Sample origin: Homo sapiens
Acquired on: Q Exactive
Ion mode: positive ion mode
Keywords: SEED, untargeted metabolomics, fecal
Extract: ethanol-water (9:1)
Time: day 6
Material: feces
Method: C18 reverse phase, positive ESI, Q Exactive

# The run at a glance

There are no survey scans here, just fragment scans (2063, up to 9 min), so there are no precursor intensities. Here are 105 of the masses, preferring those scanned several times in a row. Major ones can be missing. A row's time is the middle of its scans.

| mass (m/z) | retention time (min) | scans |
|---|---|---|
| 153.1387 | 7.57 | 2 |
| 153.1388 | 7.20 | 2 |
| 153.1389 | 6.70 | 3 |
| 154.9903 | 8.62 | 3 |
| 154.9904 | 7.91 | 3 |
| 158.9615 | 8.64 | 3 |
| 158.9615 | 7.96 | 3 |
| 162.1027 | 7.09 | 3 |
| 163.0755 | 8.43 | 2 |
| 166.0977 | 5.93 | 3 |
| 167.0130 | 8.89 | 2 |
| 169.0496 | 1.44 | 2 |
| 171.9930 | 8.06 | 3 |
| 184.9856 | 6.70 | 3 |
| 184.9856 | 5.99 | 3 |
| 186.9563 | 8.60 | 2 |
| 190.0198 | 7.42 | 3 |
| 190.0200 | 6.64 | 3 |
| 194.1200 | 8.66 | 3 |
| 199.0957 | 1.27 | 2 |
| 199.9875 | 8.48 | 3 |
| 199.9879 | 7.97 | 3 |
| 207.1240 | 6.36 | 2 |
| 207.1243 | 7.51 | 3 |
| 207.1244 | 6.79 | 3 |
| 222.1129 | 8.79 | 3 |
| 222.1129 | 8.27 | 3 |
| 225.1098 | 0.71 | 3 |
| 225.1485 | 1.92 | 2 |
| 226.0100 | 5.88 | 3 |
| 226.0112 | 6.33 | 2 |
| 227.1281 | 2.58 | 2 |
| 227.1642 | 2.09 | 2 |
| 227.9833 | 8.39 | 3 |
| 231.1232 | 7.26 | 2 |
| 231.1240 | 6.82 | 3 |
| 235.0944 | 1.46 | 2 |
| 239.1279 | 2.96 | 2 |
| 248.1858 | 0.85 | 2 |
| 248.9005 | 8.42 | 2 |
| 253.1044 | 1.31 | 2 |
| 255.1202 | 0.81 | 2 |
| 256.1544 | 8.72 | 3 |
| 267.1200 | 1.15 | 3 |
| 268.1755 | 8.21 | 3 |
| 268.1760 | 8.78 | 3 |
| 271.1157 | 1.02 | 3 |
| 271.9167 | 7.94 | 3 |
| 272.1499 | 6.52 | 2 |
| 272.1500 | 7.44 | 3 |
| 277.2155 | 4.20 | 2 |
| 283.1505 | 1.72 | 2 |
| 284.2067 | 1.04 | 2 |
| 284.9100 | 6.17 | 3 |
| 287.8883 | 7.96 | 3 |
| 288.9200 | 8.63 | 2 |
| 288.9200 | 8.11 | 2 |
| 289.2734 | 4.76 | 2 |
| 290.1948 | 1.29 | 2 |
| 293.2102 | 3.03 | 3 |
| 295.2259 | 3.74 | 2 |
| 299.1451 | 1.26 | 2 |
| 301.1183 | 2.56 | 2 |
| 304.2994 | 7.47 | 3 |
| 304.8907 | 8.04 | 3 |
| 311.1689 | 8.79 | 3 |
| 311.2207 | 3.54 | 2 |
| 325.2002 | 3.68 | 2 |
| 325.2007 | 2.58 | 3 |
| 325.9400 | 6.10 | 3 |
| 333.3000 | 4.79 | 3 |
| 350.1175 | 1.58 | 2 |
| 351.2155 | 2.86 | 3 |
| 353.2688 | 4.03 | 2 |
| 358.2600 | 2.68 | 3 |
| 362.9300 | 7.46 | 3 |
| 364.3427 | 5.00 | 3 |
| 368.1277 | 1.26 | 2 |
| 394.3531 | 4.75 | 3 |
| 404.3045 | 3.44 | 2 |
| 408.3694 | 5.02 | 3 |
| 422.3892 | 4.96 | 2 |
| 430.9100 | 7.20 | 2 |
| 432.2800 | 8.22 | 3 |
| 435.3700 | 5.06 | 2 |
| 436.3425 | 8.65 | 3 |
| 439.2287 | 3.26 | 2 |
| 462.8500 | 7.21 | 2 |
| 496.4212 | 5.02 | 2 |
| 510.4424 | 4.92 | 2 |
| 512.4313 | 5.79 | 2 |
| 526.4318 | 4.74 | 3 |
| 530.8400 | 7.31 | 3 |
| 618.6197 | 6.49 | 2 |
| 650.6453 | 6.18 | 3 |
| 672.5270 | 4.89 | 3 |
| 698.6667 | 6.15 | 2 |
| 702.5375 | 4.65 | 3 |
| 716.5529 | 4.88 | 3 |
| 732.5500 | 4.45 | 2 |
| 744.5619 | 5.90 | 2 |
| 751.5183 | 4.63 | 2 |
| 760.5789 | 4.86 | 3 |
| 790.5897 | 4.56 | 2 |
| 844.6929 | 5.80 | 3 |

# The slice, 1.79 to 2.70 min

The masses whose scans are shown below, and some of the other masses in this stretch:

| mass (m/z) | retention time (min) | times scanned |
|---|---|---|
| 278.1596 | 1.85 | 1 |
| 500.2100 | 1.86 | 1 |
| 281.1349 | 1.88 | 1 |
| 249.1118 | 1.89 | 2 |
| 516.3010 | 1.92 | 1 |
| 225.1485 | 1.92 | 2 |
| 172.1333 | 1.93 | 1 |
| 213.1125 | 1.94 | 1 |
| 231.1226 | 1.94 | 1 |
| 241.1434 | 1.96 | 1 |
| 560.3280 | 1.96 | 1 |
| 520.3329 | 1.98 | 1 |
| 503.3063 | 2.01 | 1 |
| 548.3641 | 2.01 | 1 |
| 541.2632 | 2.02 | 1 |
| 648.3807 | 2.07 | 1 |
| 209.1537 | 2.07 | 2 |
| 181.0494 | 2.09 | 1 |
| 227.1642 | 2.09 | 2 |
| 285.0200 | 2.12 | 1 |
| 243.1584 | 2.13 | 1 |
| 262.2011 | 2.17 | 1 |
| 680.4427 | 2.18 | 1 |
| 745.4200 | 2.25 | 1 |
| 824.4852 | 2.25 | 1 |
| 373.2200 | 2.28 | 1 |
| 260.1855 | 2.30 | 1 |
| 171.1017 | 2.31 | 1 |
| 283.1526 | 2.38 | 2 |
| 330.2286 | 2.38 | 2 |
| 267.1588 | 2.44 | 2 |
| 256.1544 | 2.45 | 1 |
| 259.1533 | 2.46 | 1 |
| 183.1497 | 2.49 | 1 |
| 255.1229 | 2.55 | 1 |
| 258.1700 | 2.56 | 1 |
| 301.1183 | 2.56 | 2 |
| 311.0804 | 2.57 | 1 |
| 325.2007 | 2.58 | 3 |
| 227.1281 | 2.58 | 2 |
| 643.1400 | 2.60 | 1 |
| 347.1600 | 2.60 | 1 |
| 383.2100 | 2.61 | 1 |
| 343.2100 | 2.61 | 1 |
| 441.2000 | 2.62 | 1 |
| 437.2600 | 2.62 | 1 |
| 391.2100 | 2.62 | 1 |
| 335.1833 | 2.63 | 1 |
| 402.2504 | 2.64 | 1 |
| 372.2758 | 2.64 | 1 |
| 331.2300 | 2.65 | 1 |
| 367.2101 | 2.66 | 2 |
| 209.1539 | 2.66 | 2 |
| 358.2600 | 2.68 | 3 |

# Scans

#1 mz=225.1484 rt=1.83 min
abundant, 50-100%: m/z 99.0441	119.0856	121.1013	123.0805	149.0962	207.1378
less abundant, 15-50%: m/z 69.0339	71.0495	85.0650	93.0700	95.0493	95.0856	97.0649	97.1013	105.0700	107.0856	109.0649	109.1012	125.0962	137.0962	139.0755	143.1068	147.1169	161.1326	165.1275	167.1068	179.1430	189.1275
Ion formula C13H21O3+; adduct and structure open. (p = 1.00).
Peak assignments:
- m/z 207.1378 C13H19O2+ (loss of H2O)
- m/z 189.1275 C13H17O+ (loss of 2 H2O)
- m/z 179.1430 C12H19O+ (loss of CH2O2)
- m/z 167.1068 C10H15O2+ (loss of C3H6O)
- m/z 165.1275 C11H17O+ (loss of C2H4O2)
- m/z 161.1326 C12H17+ (loss of CH2O2 + H2O)
- m/z 149.0962 C10H13O+ (loss of C3H8O2)
- m/z 147.1169 C11H15+ (loss of C2H6O3)
- m/z 143.1068 C8H15O2+ (loss of C5H6O)
- m/z 139.0755 C8H11O2+ (loss of C5H10O)
- m/z 137.0962 C9H13O+ (loss of C4H8O2)
- m/z 125.0962 C8H13O+
- m/z 123.0805 C8H11O+
- m/z 121.1013 C9H13+
- m/z 119.0856 C9H11+
- m/z 109.1012 C8H13+
- m/z 109.0649 C7H9O+
- m/z 107.0856 C8H11+
- m/z 105.0700 C8H9+
- m/z 99.0441 C5H7O2+
- m/z 97.1013 C7H13+
- m/z 97.0649 C6H9O+
- m/z 95.0856 C7H11+
- m/z 95.0493 C6H7O+
- m/z 93.0700 C7H9+
- m/z 85.0650 C5H9O+
- m/z 71.0495 C4H7O+
- m/z 69.0339 C4H5O+

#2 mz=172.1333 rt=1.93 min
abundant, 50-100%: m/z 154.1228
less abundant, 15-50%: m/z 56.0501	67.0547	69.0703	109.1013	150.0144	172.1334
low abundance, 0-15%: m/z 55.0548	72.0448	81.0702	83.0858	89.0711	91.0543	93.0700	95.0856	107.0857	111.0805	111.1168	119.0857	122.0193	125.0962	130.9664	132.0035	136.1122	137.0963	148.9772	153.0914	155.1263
Ion formula C9H18NO2+; adduct and structure open. (p = 1.00).
Peak assignments:
- m/z 172.1334 C9H18NO2+ precursor
- m/z 154.1228 C9H16NO+ (loss of H2O)
- m/z 137.0963 C9H13O+ (loss of H2O + NH3)
- m/z 136.1122 C9H14N+ (loss of 2 H2O)
- m/z 125.0962 C8H13O+ (loss of CH5NO)
- m/z 119.0857 C9H11+ (loss of 2 H2O + NH3)
- m/z 111.1168 C8H15+ (loss of CH3NO2)
- m/z 111.0805 C7H11O+ (loss of C2H7NO)
- m/z 109.1013 C8H13+ (loss of CH5NO2)
- m/z 107.0857 C8H11+
- m/z 95.0856 C7H11+ (loss of C2H7NO2)
- m/z 93.0700 C7H9+
- m/z 91.0543 C7H7+
- m/z 83.0858 C6H11+ (loss of C3H7NO2)
- m/z 81.0702 C6H9+ (loss of C3H9NO2)
- m/z 72.0448 C3H6NO+
- m/z 69.0703 C5H9+
- m/z 67.0547 C5H7+
- m/z 56.0501 C3H6N+
- m/z 55.0548 C4H7+

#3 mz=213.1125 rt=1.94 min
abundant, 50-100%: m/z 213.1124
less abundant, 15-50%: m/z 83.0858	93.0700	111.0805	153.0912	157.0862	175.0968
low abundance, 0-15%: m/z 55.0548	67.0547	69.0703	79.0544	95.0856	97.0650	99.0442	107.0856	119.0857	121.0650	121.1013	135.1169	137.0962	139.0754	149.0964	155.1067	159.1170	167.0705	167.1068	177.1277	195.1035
Ion formula C11H17O4+; adduct and structure open. (p = 0.99).
Peak assignments:
- m/z 213.1124 C11H17O4+ precursor
- m/z 175.0968 C8H15O4+ (loss of C3H2)
- m/z 167.1068 C10H15O2+ (loss of CH2O2)
- m/z 167.0705 C9H11O3+ (loss of C2H6O)
- m/z 157.0862 C8H13O3+ (loss of C3H4O)
- m/z 155.1067 C9H15O2+ (loss of C2H2O2)
- m/z 153.0912 C9H13O2+ (loss of C2H4O2)
- m/z 149.0964 C10H13O+ (loss of CH2O2 + H2O)
- m/z 139.0754 C8H11O2+ (loss of C3H6O2)
- m/z 137.0962 C9H13O+ (loss of C2H4O3)
- m/z 135.1169 C10H15+ (loss of CH2O4)
- m/z 121.1013 C9H13+ (loss of C2H4O4)
- m/z 121.0650 C8H9O+ (loss of C3H8O3)
- m/z 119.0857 C9H11+ (loss of C2H6O4)
- m/z 111.0805 C7H11O+
- m/z 107.0856 C8H11+
- m/z 99.0442 C5H7O2+
- m/z 97.0650 C6H9O+
- m/z 95.0856 C7H11+
- m/z 93.0700 C7H9+
- m/z 83.0858 C6H11+
- m/z 79.0544 C6H7+
- m/z 69.0703 C5H9+
- m/z 67.0547 C5H7+
- m/z 55.0548 C4H7+

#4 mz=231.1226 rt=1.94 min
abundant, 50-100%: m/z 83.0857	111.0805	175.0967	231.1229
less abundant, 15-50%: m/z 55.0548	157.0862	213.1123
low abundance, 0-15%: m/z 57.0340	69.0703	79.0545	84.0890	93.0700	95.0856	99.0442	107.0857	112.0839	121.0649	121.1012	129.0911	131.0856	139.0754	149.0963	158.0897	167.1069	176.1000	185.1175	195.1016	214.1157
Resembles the [M+H]+ spectrum of Suberyl glycine (O=C(O)CCCCCCC(=O)NCC(=O)O, m/z 232.1179); the precursor differs by +CH -N. 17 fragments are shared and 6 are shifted. Ion C11H19O5+, neutral C11H18O5. Treat the relationship as a lead only.
Peak assignments:
- m/z 231.1229 C11H19O5+ precursor
- m/z 213.1123 C11H17O4+ (loss of H2O)
- m/z 195.1016 C11H15O3+ (loss of 2 H2O)
- m/z 185.1175 C10H17O3+ (loss of CH2O2)
- m/z 175.0967 C8H15O4+ (loss of C3H4O)
- m/z 167.1069 C10H15O2+ (loss of CH2O2 + H2O)
- m/z 157.0862 C8H13O3+ (loss of C3H6O2)
- m/z 149.0963 C10H13O+
- m/z 139.0754 C8H11O2+ (loss of C3H8O3)
- m/z 129.0911 C7H13O2+
- m/z 121.0649 C8H9O+
- m/z 111.0805 C7H11O+
- m/z 95.0856 C7H11+
- m/z 93.0700 C7H9+
- m/z 83.0857 C6H11+
- m/z 79.0545 C6H7+
- m/z 69.0703 C5H9+
- m/z 55.0548 C4H7+

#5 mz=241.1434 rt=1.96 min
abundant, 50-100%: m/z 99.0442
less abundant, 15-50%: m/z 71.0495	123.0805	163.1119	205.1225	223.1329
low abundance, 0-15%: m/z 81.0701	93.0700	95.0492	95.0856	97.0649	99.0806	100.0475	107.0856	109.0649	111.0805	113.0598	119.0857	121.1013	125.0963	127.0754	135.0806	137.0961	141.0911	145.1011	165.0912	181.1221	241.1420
Ion formula C13H21O4+; adduct and structure open. (p = 0.99).
Peak assignments:
- m/z 241.1420 C13H21O4+ precursor
- m/z 223.1329 C13H19O3+ (loss of H2O)
- m/z 205.1225 C13H17O2+ (loss of 2 H2O)
- m/z 181.1221 C11H17O2+ (loss of C2H4O2)
- m/z 165.0912 C10H13O2+ (loss of C3H8O2)
- m/z 163.1119 C11H15O+ (loss of C2H6O3)
- m/z 145.1011 C11H13+
- m/z 141.0911 C8H13O2+
- m/z 137.0961 C9H13O+
- m/z 135.0806 C9H11O+
- m/z 127.0754 C7H11O2+
- m/z 125.0963 C8H13O+
- m/z 123.0805 C8H11O+
- m/z 121.1013 C9H13+
- m/z 119.0857 C9H11+
- m/z 113.0598 C6H9O2+
- m/z 111.0805 C7H11O+
- m/z 109.0649 C7H9O+
- m/z 107.0856 C8H11+
- m/z 99.0806 C6H11O+
- m/z 99.0442 C5H7O2+
- m/z 97.0649 C6H9O+
- m/z 95.0856 C7H11+
- m/z 95.0492 C6H7O+
- m/z 93.0700 C7H9+
- m/z 81.0701 C6H9+
- m/z 71.0495 C4H7O+

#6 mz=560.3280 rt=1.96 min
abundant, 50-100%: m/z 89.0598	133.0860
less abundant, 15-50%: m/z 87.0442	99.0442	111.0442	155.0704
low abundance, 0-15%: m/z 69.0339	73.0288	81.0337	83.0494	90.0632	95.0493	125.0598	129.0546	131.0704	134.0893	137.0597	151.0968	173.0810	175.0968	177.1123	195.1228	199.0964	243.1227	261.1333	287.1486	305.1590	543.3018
Ion C24H50NO13+, likely [M+NH4]+ of C24H46O13; structure open. (p = 0.98).
Peak assignments:
- m/z 543.3018 C24H47O13+ (loss of NH3)
- m/z 305.1590 C14H25O7+
- m/z 199.0964 C10H15O4+
- m/z 177.1123 C8H17O4+
- m/z 173.0810 C8H13O4+
- m/z 155.0704 C8H11O3+
- m/z 137.0597 C8H9O2+
- m/z 133.0860 C6H13O3+
- m/z 131.0704 C6H11O3+
- m/z 129.0546 C6H9O3+
- m/z 125.0598 C7H9O2+
- m/z 111.0442 C6H7O2+
- m/z 99.0442 C5H7O2+
- m/z 89.0598 C4H9O2+
- m/z 87.0442 C4H7O2+
- m/z 83.0494 C5H7O+
- m/z 73.0288 C3H5O2+
- m/z 69.0339 C4H5O+

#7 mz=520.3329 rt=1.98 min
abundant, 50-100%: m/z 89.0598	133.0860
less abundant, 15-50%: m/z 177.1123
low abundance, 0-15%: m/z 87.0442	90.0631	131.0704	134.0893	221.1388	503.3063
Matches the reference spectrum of undecaethylene glycol. Formula C22H46O12, ion [M+NH4]+, structure OCCOCCOCCOCCOCCOCCOCCOCCOCCOCCOCCO. Belongs to Organic oxygen compounds / Organooxygen compounds.
Peak assignments:
- m/z 503.3063 C22H47O12+ (loss of NH3)
- m/z 221.1388 C10H21O5+ (*CCOCCOCCOCCOCCO)
- m/z 177.1123 C8H17O4+ (*CCOCCOCCOCCO)
- m/z 133.0860 C6H13O3+ (*CCOCCOCCO)
- m/z 131.0704 C6H11O3+
- m/z 89.0598 C4H9O2+ (*CCOCCO)
- m/z 87.0442 C4H7O2+

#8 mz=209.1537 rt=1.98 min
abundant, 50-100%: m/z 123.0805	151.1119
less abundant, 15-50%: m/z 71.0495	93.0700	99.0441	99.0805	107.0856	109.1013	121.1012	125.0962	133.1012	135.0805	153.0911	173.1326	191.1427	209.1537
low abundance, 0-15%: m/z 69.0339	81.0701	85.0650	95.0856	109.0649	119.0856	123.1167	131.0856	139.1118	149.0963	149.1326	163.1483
Ion formula C13H21O2+; adduct and structure open. (p = 1.00).
Peak assignments:
- m/z 209.1537 C13H21O2+ precursor
- m/z 191.1427 C13H19O+ (loss of H2O)
- m/z 173.1326 C13H17+ (loss of 2 H2O)
- m/z 163.1483 C12H19+ (loss of CH2O2)
- m/z 153.0911 C9H13O2+ (loss of C4H8)
- m/z 151.1119 C10H15O+ (loss of C3H6O)
- m/z 149.1326 C11H17+ (loss of C2H4O2)
- m/z 149.0963 C10H13O+ (loss of C3H8O)
- m/z 139.1118 C9H15O+ (loss of C4H6O)
- m/z 135.0805 C9H11O+ (loss of C4H10O)
- m/z 133.1012 C10H13+ (loss of C3H8O2)
- m/z 131.0856 C10H11+
- m/z 125.0962 C8H13O+ (loss of C5H8O)
- m/z 123.1167 C9H15+ (loss of C4H6O2)
- m/z 123.0805 C8H11O+ (loss of C5H10O)
- m/z 121.1012 C9H13+ (loss of C4H8O2)
- m/z 119.0856 C9H11+ (loss of C4H10O2)
- m/z 109.1013 C8H13+
- m/z 109.0649 C7H9O+
- m/z 107.0856 C8H11+
- m/z 99.0805 C6H11O+
- m/z 99.0441 C5H7O2+
- m/z 95.0856 C7H11+
- m/z 93.0700 C7H9+
- m/z 85.0650 C5H9O+
- m/z 81.0701 C6H9+
- m/z 71.0495 C4H7O+
- m/z 69.0339 C4H5O+

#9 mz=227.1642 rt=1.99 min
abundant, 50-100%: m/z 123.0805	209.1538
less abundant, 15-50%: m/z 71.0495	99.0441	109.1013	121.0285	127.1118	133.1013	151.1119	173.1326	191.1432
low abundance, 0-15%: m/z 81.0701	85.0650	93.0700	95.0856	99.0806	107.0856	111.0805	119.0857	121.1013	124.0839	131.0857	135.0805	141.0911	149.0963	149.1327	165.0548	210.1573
Ion C13H23O3+, likely [M+H]+ of C13H22O3; structure open. (p = 0.87).
Peak assignments:
- m/z 209.1538 C13H21O2+ (loss of H2O)
- m/z 191.1432 C13H19O+ (loss of 2 H2O)
- m/z 173.1326 C13H17+ (loss of 3 H2O)
- m/z 151.1119 C10H15O+ (loss of C3H8O2)
- m/z 149.1327 C11H17+ (loss of C2H6O3)
- m/z 149.0963 C10H13O+
- m/z 141.0911 C8H13O2+ (loss of C5H10O)
- m/z 133.1013 C10H13+
- m/z 131.0857 C10H11+
- m/z 127.1118 C8H15O+
- m/z 123.0805 C8H11O+
- m/z 121.1013 C9H13+
- m/z 119.0857 C9H11+
- m/z 111.0805 C7H11O+
- m/z 109.1013 C8H13+
- m/z 107.0856 C8H11+
- m/z 99.0806 C6H11O+
- m/z 99.0441 C5H7O2+
- m/z 95.0856 C7H11+
- m/z 93.0700 C7H9+
- m/z 85.0650 C5H9O+
- m/z 81.0701 C6H9+
- m/z 71.0495 C4H7O+
Ranked candidates for C13H22O3 [M+H]+:
- 6,6-dimethyl-2,5,10-undecanetrione, CC(=O)CCCC(C)(C)C(=O)CCC(C)=O (12%)
- something else (88%)

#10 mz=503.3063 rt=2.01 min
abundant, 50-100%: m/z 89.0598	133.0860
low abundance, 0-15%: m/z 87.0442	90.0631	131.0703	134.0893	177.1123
Elutes with scan 7, and together they fit one molecule, C22H46O12, as [M+NH4]+ there and [M+H]+ here. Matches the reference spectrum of undecaethylene glycol. Formula C22H46O12, ion [M+H]+, structure OCCOCCOCCOCCOCCOCCOCCOCCOCCOCCOCCO.
Peak assignments:
- m/z 177.1123 C8H17O4+ (*CCOCCOCCOCCO)
- m/z 133.0860 C6H13O3+ (*CCOCCOCCO)
- m/z 131.0703 C6H11O3+
- m/z 89.0598 C4H9O2+ (*CCOCCO)
- m/z 87.0442 C4H7O2+

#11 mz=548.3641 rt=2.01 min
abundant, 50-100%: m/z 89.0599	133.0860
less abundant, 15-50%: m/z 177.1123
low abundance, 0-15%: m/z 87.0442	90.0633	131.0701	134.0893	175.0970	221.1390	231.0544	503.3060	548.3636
Ion C24H54NO12+, likely [M+NH4]+ of C24H50O12; structure open. (p = 0.94).
Peak assignments:
- m/z 548.3636 C24H54NO12+ precursor
- m/z 503.3060 C22H47O12+ (loss of C2H7N)
- m/z 177.1123 C8H17O4+
- m/z 133.0860 C6H13O3+
- m/z 89.0599 C4H9O2+
- m/z 87.0442 C4H7O2+
Ranked candidates for C24H50O12 [M+NH4]+:
- CCOCCOCCOCCOCCOCCOCCOCCOCCOCCOCCOCCO (in silico) (13%)
- something else (87%)

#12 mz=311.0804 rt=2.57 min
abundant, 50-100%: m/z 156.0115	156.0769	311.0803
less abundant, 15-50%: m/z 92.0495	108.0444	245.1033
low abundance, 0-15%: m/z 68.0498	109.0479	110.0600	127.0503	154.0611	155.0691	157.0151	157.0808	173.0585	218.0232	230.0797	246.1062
[M+H]+, C12H14N4O4S, COc1cc(NS(=O)(=O)c2ccc(N)cc2)nc(OC)n1, Sulfadimethoxine [level 2] The isomer Sulfadoxine (COc1ncnc(NS(=O)(=O)c2ccc(N)cc2)c1OC) fits about as well.
Peak assignments:
- m/z 311.0803 C12H15N4O4S+ precursor
- m/z 245.1033 C12H13N4O2+ (loss of H2O2S)
- m/z 218.0232 C6H8N3O4S+ (loss of C6H7N)
- m/z 156.0769 C6H10N3O2+
- m/z 156.0115 C6H6NO2S+
- m/z 154.0611 C6H8N3O2+
- m/z 127.0503 C5H7N2O2+
- m/z 110.0600 C6H8NO+
- m/z 108.0444 C6H6NO+
- m/z 92.0495 C6H6N+

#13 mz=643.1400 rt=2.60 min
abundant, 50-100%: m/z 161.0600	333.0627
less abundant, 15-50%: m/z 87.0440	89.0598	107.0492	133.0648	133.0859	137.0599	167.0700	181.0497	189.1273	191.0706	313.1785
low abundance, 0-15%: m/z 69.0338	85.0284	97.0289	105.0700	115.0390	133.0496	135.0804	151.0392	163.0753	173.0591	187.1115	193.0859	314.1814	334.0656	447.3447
Appears at about the same time as scan 12, and together they fit one molecule, C12H14N4O4S, as [M+H]+ there and [2M+Na]+ here. Without that clue: Low-mass fragments fit 115.0390 C5H7O3+, 105.0700 C8H9+, 97.0289 C5H5O2+, 89.0598 C4H9O2+, 87.0440 C4H7O2+, 85.0284 C4H5O2+, 69.0338 C4H5O+. Commonly read as 89.0598 (polyethylene glycol unit), though other structures fit. Tentative formulas, best first: C32H28NaO13+, score 0.09.

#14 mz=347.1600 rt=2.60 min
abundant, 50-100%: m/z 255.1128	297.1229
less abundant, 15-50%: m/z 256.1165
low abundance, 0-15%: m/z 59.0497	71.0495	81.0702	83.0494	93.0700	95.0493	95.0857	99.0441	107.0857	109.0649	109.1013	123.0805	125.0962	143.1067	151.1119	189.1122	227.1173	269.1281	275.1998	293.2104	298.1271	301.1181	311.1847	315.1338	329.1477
Ion C18H23N2O5+, likely [M+H]+ of C18H22N2O5; structure open. (p = 0.80).
Peak assignments:
- m/z 329.1477 C18H21N2O4+ (loss of H2O)
- m/z 315.1338 C17H19N2O4+ (loss of CH4O)
- m/z 301.1181 C16H17N2O4+ (loss of C2H6O)
- m/z 297.1229 C17H17N2O3+
- m/z 269.1281 C16H17N2O2+ (loss of C2H6O3)
- m/z 255.1128 C15H15N2O2+ (loss of C3H8O3)
- m/z 227.1173 C14H15N2O+
- m/z 189.1122 C9H17O4+
- m/z 151.1119 C10H15O+
- m/z 143.1067 C8H15O2+
- m/z 125.0962 C8H13O+
- m/z 123.0805 C8H11O+
- m/z 109.1013 C8H13+
- m/z 109.0649 C7H9O+
- m/z 107.0857 C8H11+
- m/z 99.0441 C5H7O2+
- m/z 95.0857 C7H11+
- m/z 95.0493 C6H7O+
- m/z 93.0700 C7H9+
- m/z 83.0494 C5H7O+
- m/z 81.0702 C6H9+
- m/z 71.0495 C4H7O+
- m/z 59.0497 C3H7O+

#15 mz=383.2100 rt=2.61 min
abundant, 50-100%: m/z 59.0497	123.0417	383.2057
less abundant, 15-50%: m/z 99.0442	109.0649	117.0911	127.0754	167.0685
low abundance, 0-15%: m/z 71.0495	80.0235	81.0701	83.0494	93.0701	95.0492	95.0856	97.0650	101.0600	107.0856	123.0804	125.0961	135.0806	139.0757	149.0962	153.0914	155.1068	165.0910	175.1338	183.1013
Low-mass fragments fit 107.0856 C8H11+, 95.0856 C7H11+, 93.0701 C7H9+, 81.0701 C6H9+, 80.0235 C3H2N3+, 71.0495 C4H7O+, 59.0497 C3H7O+.

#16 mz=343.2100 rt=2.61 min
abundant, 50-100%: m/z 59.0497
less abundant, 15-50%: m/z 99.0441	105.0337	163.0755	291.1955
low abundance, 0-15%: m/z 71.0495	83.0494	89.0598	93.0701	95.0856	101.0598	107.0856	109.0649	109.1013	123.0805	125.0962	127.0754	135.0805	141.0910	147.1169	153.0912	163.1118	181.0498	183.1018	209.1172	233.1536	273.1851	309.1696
Ion formula probably C18H31O6+. (p = 0.78).
Peak assignments:
- m/z 309.1696 C17H25O5+
- m/z 233.1536 C15H21O2+
- m/z 209.1172 C12H17O3+
- m/z 183.1018 C10H15O3+
- m/z 181.0498 C9H9O4+
- m/z 163.1118 C11H15O+
- m/z 163.0755 C10H11O2+
- m/z 153.0912 C9H13O2+
- m/z 147.1169 C11H15+
- m/z 141.0910 C8H13O2+
- m/z 135.0805 C9H11O+
- m/z 127.0754 C7H11O2+
- m/z 125.0962 C8H13O+
- m/z 123.0805 C8H11O+
- m/z 109.1013 C8H13+
- m/z 109.0649 C7H9O+
- m/z 107.0856 C8H11+
- m/z 105.0337 C7H5O+
- m/z 101.0598 C5H9O2+
- m/z 99.0441 C5H7O2+
- m/z 95.0856 C7H11+
- m/z 93.0701 C7H9+
- m/z 89.0598 C4H9O2+
- m/z 83.0494 C5H7O+
- m/z 71.0495 C4H7O+
- m/z 59.0497 C3H7O+

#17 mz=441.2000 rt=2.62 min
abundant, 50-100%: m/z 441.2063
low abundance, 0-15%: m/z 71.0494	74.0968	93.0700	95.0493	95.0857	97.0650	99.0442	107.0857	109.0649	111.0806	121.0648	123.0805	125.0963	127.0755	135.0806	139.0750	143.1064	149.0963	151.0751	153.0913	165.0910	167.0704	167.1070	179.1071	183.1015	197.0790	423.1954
Low-mass fragments fit 107.0857 C8H11+, 95.0857 C7H11+, 93.0700 C7H9+, 74.0968 C4H12N+.

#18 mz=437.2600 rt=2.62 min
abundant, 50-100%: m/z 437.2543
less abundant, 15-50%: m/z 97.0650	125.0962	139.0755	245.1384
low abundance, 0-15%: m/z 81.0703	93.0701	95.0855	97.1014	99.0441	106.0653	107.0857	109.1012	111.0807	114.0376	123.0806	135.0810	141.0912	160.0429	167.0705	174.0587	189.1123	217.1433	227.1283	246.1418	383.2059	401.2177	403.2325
Low-mass fragments fit 135.0810 C9H11O+, 109.1012 C8H13+, 107.0857 C8H11+, 106.0653 C7H8N+, 97.1014 C7H13+, 95.0855 C7H11+, 93.0701 C7H9+, 81.0703 C6H9+.

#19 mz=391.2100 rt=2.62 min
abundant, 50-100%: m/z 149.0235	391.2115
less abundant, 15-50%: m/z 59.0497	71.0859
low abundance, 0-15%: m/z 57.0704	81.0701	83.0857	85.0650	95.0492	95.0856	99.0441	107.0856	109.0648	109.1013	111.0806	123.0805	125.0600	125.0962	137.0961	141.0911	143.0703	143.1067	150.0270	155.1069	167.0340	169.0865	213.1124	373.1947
Ion formula probably C20H32NaO6+. (p = 0.67).
Peak assignments:
- m/z 391.2115 C20H32NaO6+ precursor
- m/z 213.1124 C11H17O4+
- m/z 169.0865 C9H13O3+
- m/z 167.0340 C8H7O4+
- m/z 155.1069 C9H15O2+
- m/z 149.0235 C8H5O3+
- m/z 143.1067 C8H15O2+
- m/z 143.0703 C7H11O3+
- m/z 141.0911 C8H13O2+
- m/z 137.0961 C9H13O+
- m/z 125.0962 C8H13O+
- m/z 125.0600 C7H9O2+
- m/z 123.0805 C8H11O+
- m/z 111.0806 C7H11O+
- m/z 109.1013 C8H13+
- m/z 109.0648 C7H9O+
- m/z 107.0856 C8H11+
- m/z 99.0441 C5H7O2+
- m/z 95.0856 C7H11+
- m/z 95.0492 C6H7O+
- m/z 85.0650 C5H9O+
- m/z 83.0857 C6H11+
- m/z 81.0701 C6H9+
- m/z 71.0859 C5H11+
- m/z 59.0497 C3H7O+
- m/z 57.0704 C4H9+

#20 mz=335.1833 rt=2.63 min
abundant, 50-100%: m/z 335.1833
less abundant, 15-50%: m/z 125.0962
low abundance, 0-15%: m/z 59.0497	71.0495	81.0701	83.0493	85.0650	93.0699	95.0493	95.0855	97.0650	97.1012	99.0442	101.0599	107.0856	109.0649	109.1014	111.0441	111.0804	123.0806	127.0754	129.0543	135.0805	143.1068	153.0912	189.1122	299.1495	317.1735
Ion C17H28NaO5+, likely [M+Na]+ of C17H28O5; structure open. A better scan would help confirm this. (p = 0.73).
Peak assignments:
- m/z 335.1833 C17H28NaO5+ precursor
- m/z 317.1735 C17H26NaO4+ (loss of H2O)
- m/z 189.1122 C9H17O4+
- m/z 153.0912 C9H13O2+
- m/z 143.1068 C8H15O2+
- m/z 135.0805 C9H11O+
- m/z 129.0543 C6H9O3+
- m/z 127.0754 C7H11O2+
- m/z 125.0962 C8H13O+
- m/z 123.0806 C8H11O+
- m/z 111.0804 C7H11O+
- m/z 111.0441 C6H7O2+
- m/z 109.1014 C8H13+
- m/z 109.0649 C7H9O+
- m/z 107.0856 C8H11+
- m/z 101.0599 C5H9O2+
- m/z 99.0442 C5H7O2+
- m/z 97.1012 C7H13+
- m/z 97.0650 C6H9O+
- m/z 95.0855 C7H11+
- m/z 95.0493 C6H7O+
- m/z 93.0699 C7H9+
- m/z 85.0650 C5H9O+
- m/z 83.0493 C5H7O+
- m/z 81.0701 C6H9+
- m/z 71.0495 C4H7O+
- m/z 59.0497 C3H7O+

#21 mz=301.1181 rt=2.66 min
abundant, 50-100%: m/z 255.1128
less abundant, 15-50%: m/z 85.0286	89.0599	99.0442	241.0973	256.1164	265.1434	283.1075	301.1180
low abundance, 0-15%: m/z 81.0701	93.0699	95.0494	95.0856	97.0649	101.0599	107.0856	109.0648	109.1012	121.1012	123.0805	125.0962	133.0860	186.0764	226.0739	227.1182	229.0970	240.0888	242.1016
Ion C16H17N2O4+, likely [M+H]+ of C16H16N2O4; structure open. (p = 0.93).
Peak assignments:
- m/z 301.1180 C16H17N2O4+ precursor
- m/z 283.1075 C16H15N2O3+ (loss of H2O)
- m/z 255.1128 C15H15N2O2+ (loss of CH2O2)
- m/z 241.0973 C14H13N2O2+ (loss of C2H4O2)
- m/z 240.0888 C14H12N2O2+•
- m/z 229.0970 C13H13N2O2+ (loss of C3H4O2)
- m/z 227.1182 C14H15N2O+ (loss of C2H2O3)
- m/z 226.0739 C13H10N2O2+•
- m/z 186.0764 C8H12NO4+
- m/z 125.0962 C8H13O+
- m/z 123.0805 C8H11O+
- m/z 121.1012 C9H13+
- m/z 109.1012 C8H13+
- m/z 109.0648 C7H9O+
- m/z 107.0856 C8H11+
- m/z 101.0599 C5H9O2+
- m/z 99.0442 C5H7O2+
- m/z 97.0649 C6H9O+
- m/z 95.0856 C7H11+
- m/z 95.0494 C6H7O+
- m/z 93.0699 C7H9+
- m/z 85.0286 C4H5O2+
- m/z 81.0701 C6H9+

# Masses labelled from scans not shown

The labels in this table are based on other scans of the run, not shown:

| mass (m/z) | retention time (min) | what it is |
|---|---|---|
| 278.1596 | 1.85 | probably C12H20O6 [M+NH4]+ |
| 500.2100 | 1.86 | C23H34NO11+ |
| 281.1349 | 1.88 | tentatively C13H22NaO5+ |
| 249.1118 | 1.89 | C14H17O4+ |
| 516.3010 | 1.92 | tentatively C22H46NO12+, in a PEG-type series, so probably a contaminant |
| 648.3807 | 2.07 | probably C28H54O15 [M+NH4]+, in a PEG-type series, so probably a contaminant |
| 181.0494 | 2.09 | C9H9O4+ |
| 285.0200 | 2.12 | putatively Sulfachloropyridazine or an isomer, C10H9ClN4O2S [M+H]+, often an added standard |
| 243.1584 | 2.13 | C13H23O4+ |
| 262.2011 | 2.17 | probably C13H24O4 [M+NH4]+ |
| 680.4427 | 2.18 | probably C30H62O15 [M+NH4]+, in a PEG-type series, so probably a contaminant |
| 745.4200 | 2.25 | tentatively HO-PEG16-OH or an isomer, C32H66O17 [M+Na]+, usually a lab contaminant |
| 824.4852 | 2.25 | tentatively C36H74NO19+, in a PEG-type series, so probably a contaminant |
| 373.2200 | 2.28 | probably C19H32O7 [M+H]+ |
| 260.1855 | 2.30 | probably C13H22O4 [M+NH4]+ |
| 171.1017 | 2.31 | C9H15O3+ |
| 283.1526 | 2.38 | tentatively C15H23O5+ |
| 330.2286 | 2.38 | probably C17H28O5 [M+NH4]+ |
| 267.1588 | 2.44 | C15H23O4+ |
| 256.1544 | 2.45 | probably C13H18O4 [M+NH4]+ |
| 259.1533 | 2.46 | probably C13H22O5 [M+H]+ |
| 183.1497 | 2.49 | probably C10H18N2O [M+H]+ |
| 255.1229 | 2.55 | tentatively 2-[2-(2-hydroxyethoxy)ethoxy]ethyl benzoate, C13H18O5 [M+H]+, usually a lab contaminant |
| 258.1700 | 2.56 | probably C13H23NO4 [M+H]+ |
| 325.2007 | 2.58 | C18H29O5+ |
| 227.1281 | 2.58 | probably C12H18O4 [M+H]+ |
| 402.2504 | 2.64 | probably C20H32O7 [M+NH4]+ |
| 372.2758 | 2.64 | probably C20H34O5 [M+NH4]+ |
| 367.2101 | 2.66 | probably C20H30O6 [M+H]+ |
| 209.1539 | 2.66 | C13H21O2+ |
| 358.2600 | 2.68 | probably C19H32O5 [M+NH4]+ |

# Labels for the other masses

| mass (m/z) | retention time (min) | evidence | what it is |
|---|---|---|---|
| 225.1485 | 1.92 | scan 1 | C13H21O3+ |
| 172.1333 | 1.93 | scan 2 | C9H18NO2+ |
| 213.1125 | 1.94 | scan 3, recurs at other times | C11H17O4+ (perhaps background, or a peak's tail) |
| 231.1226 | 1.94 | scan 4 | probably C11H18O5 [M+H]+ |
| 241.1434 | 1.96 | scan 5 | C13H21O4+ |
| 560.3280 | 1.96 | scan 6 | probably C24H46O13 [M+NH4]+, in a PEG-type series, so probably a contaminant |
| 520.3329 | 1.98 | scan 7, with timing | probably [M+NH4]+ of the molecule that gives 503.3063 (putatively undecaethylene glycol), usually a lab contaminant |
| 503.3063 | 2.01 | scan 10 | putatively undecaethylene glycol, C22H46O12 [M+H]+, usually a lab contaminant |
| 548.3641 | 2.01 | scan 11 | probably C24H50O12 [M+NH4]+, in a PEG-type series, so probably a contaminant |
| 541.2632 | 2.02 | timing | probably [M+K]+ of the molecule that gives 503.3063 (putatively undecaethylene glycol), usually a lab contaminant |
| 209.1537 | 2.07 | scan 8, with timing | probably [M+H-H2O]+ of the molecule that gives 227.1642 (C13H22O3) |
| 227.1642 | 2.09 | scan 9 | probably C13H22O3 [M+H]+ |
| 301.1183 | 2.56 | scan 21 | probably C16H16N2O4 [M+H]+ |
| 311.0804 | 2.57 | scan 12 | putatively Sulfadimethoxine or an isomer, C12H14N4O4S [M+H]+, often an added standard |
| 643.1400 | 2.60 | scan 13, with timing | probably [2M+Na]+ of the molecule that gives 311.0804 (putatively Sulfadimethoxine or an isomer), often an added standard |
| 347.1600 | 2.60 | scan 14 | probably C18H22N2O5 [M+H]+ |
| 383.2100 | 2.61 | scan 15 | unassigned |
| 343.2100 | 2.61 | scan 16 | tentatively C18H31O6+ |
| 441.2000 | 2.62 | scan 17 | unassigned |
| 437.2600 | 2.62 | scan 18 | unassigned |
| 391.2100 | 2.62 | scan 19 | tentatively C20H32NaO6+ |
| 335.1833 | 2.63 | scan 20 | probably C17H28O5 [M+Na]+ |
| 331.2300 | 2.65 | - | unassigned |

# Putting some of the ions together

- At 2.01 min, 3 masses probably come from one molecule, putatively undecaethylene glycol (C22H46O12), usually a lab contaminant: 503.3063 [M+H]+, 520.3329 [M+NH4]+ and 541.2632 [M+K]+.
- At 2.09 min, 2 masses probably come from one molecule, C13H22O3: 227.1642 [M+H]+ and 209.1537 [M+H-H2O]+.
- At 2.57 min, 2 masses probably come from one molecule, putatively Sulfadimethoxine or an isomer (C12H14N4O4S), often an added standard: 311.0804 [M+H]+ and 643.1400 [2M+Na]+.